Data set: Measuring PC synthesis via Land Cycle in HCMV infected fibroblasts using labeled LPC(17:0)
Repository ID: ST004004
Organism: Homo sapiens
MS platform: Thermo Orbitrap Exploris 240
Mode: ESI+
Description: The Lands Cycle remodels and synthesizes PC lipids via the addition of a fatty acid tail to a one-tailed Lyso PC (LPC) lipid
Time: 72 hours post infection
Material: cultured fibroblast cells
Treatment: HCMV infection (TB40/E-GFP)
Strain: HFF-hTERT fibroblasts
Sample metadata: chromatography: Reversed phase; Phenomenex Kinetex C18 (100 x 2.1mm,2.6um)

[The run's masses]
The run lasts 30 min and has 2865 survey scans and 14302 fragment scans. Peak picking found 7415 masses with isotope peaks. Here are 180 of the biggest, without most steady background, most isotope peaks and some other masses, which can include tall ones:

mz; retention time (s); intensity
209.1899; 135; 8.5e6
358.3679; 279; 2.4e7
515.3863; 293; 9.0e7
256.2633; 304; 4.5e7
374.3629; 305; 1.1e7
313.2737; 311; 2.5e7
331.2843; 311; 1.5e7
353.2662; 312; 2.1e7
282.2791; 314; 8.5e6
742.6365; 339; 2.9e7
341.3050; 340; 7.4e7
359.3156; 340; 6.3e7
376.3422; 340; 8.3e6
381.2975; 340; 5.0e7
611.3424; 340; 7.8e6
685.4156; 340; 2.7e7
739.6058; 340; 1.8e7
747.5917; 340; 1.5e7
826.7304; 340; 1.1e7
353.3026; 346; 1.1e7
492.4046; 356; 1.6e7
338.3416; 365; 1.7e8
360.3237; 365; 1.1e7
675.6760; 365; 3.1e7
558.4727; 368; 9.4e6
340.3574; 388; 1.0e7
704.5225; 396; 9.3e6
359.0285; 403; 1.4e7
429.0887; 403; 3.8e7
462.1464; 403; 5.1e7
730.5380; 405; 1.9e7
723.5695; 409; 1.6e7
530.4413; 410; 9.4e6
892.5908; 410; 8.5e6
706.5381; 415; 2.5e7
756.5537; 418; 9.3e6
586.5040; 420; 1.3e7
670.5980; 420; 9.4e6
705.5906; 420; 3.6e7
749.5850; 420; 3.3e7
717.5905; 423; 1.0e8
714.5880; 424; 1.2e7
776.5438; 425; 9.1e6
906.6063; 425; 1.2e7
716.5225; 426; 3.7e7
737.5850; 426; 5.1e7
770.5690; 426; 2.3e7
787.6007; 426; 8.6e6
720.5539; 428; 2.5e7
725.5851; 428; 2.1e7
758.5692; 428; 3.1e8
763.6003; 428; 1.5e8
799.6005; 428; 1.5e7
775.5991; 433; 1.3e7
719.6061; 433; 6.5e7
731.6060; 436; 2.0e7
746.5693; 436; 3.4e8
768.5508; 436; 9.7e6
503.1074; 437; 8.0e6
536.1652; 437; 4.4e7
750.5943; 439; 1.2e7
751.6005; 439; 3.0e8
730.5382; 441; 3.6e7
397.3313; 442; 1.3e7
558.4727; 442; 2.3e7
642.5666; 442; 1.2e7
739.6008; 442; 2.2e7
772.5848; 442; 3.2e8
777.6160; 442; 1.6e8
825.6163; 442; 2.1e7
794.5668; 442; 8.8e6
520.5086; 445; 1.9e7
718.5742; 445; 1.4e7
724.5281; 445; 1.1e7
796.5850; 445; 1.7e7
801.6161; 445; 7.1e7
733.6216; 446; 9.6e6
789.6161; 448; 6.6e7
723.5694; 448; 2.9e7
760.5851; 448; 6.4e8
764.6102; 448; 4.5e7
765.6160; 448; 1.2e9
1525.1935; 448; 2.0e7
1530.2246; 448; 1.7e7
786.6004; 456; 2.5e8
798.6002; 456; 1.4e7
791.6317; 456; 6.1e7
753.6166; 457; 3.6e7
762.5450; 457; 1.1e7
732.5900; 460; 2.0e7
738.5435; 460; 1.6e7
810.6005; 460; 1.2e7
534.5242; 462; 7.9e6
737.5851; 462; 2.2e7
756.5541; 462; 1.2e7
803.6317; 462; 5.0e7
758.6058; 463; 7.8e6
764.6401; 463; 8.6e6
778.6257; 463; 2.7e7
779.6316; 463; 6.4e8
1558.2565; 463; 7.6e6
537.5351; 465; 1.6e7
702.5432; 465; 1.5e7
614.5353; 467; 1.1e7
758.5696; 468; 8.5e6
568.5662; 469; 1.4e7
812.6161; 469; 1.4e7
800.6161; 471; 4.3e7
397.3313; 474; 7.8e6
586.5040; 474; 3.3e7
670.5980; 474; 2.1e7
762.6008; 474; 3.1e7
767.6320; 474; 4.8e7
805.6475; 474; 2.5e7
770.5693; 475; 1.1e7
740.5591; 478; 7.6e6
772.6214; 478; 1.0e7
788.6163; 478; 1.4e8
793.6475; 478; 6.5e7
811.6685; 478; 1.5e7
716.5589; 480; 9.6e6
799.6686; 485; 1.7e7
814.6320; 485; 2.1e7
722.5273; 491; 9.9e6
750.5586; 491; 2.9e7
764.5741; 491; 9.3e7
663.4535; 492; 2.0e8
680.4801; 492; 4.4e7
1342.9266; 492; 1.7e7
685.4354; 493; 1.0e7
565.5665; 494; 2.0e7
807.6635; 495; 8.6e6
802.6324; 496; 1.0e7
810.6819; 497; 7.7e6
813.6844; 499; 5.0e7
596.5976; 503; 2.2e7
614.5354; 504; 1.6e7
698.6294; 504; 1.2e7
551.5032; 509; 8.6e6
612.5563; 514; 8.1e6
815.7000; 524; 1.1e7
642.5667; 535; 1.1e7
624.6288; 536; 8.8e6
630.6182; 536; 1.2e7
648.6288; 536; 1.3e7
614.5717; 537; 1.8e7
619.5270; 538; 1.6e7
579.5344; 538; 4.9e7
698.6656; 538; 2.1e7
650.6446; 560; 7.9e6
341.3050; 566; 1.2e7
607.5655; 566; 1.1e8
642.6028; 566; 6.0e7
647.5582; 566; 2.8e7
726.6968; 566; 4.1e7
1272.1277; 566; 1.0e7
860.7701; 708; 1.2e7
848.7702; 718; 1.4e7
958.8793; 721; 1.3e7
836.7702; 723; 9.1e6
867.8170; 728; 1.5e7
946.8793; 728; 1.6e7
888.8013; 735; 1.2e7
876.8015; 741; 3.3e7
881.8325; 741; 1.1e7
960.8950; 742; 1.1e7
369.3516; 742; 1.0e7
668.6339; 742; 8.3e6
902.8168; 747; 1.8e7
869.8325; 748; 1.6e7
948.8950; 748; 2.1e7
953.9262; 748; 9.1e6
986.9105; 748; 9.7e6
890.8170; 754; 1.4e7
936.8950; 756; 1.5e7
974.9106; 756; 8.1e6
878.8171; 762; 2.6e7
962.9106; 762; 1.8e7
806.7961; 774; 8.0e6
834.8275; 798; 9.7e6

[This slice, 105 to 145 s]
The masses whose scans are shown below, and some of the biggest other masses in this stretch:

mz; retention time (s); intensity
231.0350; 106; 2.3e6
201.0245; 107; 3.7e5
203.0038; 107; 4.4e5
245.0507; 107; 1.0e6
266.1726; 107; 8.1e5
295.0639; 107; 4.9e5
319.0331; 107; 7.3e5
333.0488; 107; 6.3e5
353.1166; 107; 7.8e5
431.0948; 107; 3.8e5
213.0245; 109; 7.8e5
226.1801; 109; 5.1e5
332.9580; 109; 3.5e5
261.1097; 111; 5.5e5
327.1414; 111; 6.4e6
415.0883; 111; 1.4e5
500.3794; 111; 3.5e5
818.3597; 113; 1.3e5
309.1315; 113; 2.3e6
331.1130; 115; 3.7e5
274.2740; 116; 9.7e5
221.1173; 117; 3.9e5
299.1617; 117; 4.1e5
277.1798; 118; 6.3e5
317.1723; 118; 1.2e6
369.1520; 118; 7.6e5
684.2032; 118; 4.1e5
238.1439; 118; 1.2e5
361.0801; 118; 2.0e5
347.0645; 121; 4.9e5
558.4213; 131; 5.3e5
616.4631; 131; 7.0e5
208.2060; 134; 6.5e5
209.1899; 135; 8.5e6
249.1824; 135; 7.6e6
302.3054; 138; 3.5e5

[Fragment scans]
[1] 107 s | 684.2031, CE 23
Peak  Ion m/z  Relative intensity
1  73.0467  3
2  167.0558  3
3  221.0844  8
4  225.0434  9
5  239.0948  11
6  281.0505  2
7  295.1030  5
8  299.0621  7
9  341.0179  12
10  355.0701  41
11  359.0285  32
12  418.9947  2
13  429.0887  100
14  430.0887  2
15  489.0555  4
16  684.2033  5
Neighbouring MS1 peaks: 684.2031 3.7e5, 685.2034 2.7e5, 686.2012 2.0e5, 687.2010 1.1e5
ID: Likely siloxane background ion. (p = 0.95)

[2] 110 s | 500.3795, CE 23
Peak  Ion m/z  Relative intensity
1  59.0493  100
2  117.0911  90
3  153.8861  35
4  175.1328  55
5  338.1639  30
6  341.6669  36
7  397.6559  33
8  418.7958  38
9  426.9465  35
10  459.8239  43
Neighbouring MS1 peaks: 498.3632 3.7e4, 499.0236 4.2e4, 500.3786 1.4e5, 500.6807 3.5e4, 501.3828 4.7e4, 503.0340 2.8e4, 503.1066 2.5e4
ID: Ion formula probably C24H54NO9+. A better scan would help confirm this.

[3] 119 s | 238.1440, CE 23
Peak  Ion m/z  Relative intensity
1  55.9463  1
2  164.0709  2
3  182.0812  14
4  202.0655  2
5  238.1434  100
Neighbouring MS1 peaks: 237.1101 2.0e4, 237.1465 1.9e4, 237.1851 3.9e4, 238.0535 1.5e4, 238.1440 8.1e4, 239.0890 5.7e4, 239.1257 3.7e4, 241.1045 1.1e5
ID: Ion formula probably C13H20NO3+. (p = 0.67).
Fragment ions: 164.0709 C9H10NO2+ loss of C4H10O | 182.0812 C9H12NO3+ loss of C4H8 | 238.1434 C13H20NO3+ precursor

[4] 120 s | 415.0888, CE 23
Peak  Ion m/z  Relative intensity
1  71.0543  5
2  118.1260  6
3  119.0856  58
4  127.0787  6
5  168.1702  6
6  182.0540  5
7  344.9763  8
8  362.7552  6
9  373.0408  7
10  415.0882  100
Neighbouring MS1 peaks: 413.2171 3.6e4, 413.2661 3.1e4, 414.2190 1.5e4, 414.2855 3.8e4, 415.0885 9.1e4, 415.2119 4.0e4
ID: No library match. No formula scored well. Precursor loses C3H6 to 373.0408.

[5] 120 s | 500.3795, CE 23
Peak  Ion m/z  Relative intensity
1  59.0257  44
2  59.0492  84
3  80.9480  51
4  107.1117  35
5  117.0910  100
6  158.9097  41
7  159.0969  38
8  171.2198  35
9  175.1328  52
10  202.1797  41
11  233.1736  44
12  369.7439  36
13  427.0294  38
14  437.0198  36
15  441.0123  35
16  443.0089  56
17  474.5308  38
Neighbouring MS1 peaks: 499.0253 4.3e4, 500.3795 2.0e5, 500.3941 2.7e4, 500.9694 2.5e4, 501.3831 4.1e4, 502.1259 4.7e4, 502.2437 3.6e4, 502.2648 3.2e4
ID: Ion formula probably C24H54NO9+.

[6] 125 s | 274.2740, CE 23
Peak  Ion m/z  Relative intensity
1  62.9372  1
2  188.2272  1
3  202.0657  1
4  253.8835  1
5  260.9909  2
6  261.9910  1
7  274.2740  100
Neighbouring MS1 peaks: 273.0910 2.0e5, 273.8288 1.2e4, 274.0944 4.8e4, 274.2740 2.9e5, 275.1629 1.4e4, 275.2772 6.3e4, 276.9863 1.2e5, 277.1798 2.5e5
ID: Ion formula probably C16H36NO2+. A better scan would help confirm this.

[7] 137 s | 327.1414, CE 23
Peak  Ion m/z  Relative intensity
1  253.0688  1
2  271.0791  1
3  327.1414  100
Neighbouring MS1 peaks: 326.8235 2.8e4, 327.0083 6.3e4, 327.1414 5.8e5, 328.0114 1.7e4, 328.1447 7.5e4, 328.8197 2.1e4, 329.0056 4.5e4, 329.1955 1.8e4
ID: Ion formula probably C14H24NaO7+. (p = 0.84).
Fragment ions: 253.0688 C10H14NaO6+ loss of C4H10O | 271.0791 C10H16NaO7+ loss of C4H8 | 327.1414 C14H24NaO7+ precursor

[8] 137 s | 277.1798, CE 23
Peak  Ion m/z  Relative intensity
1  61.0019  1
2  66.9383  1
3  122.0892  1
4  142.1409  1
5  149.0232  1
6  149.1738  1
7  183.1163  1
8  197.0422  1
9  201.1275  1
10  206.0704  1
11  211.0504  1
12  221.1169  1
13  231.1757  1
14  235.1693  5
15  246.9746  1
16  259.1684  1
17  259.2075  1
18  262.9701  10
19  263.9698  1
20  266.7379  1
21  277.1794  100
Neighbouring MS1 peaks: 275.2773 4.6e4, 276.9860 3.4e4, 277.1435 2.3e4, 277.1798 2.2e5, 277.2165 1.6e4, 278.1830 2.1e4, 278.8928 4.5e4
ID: Ion formula probably C17H25O3+. A better scan would help confirm this.

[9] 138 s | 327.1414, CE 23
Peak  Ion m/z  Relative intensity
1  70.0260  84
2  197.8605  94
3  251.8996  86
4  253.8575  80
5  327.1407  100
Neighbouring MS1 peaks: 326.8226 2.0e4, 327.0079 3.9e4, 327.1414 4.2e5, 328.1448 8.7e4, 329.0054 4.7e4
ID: Ion formula probably C14H24NaO7+. A better scan would help confirm this. Much of the strong signal is not assigned to this ion.

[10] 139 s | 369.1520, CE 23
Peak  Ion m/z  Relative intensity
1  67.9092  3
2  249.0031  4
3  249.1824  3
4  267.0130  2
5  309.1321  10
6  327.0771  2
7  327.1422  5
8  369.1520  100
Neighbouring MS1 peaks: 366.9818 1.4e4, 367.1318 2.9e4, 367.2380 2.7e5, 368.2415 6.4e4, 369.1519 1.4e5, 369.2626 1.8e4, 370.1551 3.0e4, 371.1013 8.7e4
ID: C16H26NaO8+; most likely C16H26O8 as [M+Na]+. No structure assigned.

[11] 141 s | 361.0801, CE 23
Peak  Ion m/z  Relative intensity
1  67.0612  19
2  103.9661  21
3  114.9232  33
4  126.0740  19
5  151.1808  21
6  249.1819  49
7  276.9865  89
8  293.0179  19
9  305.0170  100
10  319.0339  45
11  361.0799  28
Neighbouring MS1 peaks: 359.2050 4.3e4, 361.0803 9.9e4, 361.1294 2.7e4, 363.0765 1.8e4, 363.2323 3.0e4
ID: Likely metal adduct ion. A better scan would help confirm this. (p = 0.74)

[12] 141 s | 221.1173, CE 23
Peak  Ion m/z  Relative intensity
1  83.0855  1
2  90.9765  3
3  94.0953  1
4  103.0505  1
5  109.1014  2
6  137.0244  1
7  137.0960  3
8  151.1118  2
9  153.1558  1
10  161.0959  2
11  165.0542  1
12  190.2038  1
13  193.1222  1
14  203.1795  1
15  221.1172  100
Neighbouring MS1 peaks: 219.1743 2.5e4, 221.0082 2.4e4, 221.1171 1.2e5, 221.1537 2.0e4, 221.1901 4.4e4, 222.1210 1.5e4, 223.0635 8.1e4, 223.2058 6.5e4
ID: Ion formula probably C13H17O3+. (p = 0.74).
Fragment ions: 83.0855 C6H11+ | 109.1014 C8H13+ | 137.0960 C9H13O+ loss of C4H4O2 | 151.1118 C10H15O+ loss of C3H2O2 | 161.0959 C11H13O+ loss of C2H4O2 | 165.0542 C9H9O3+ loss of C4H8 | 193.1222 C12H17O2+ loss of CO | 221.1172 C13H17O3+ precursor

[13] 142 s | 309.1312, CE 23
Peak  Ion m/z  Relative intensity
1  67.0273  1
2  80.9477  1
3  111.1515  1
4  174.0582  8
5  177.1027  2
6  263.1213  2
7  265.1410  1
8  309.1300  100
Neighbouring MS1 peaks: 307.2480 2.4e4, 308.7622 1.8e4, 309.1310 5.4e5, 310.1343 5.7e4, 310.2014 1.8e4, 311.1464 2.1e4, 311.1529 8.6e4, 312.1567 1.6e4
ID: Ion formula probably C14H22NaO6+. Possibly formed in the source.

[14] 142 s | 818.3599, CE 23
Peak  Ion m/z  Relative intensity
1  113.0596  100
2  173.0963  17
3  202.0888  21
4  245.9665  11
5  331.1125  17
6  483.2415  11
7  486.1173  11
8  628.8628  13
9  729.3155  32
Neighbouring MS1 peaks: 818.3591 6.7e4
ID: Ion formula probably C41H56NO16+. (p = 0.57).
Fragment ions: 113.0596 C6H9O2+ | 173.0963 C12H13O+ | 331.1125 C25H15O+ | 483.2415 C31H33NO4+• | 729.3155 C41H47NO11+•

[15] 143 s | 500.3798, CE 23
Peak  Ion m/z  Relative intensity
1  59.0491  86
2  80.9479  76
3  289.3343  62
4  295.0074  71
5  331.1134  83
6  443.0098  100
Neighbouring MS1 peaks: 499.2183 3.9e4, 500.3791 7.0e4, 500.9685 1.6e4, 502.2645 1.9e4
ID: Ion formula probably C24H54NO9+. A better scan would help confirm this.

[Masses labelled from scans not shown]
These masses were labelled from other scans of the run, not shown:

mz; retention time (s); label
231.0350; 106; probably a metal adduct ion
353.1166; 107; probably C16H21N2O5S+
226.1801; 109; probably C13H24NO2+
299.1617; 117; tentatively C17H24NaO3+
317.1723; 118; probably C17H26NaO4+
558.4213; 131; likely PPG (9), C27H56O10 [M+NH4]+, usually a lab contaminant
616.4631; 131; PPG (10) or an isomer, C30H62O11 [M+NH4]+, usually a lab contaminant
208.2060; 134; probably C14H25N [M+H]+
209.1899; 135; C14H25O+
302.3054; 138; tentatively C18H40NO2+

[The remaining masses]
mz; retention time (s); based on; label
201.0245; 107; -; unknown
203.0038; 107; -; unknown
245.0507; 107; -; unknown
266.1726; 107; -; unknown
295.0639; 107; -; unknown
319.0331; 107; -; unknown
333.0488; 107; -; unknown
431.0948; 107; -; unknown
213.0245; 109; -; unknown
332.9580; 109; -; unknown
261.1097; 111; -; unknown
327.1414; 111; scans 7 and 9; tentatively C14H24NaO7+
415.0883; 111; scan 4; unknown
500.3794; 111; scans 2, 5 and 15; tentatively C24H54NO9+
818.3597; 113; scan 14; tentatively C41H56NO16+
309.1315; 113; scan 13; tentatively C14H22NaO6+
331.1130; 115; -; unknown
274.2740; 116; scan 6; tentatively C16H36NO2+
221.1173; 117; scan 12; tentatively C13H17O3+
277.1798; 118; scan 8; tentatively C17H25O3+
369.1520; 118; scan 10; probably C16H26O8 [M+Na]+
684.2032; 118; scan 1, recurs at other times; probably a siloxane background ion (perhaps background, or a peak's tail)
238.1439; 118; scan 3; tentatively C13H20NO3+
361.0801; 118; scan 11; probably a metal adduct ion
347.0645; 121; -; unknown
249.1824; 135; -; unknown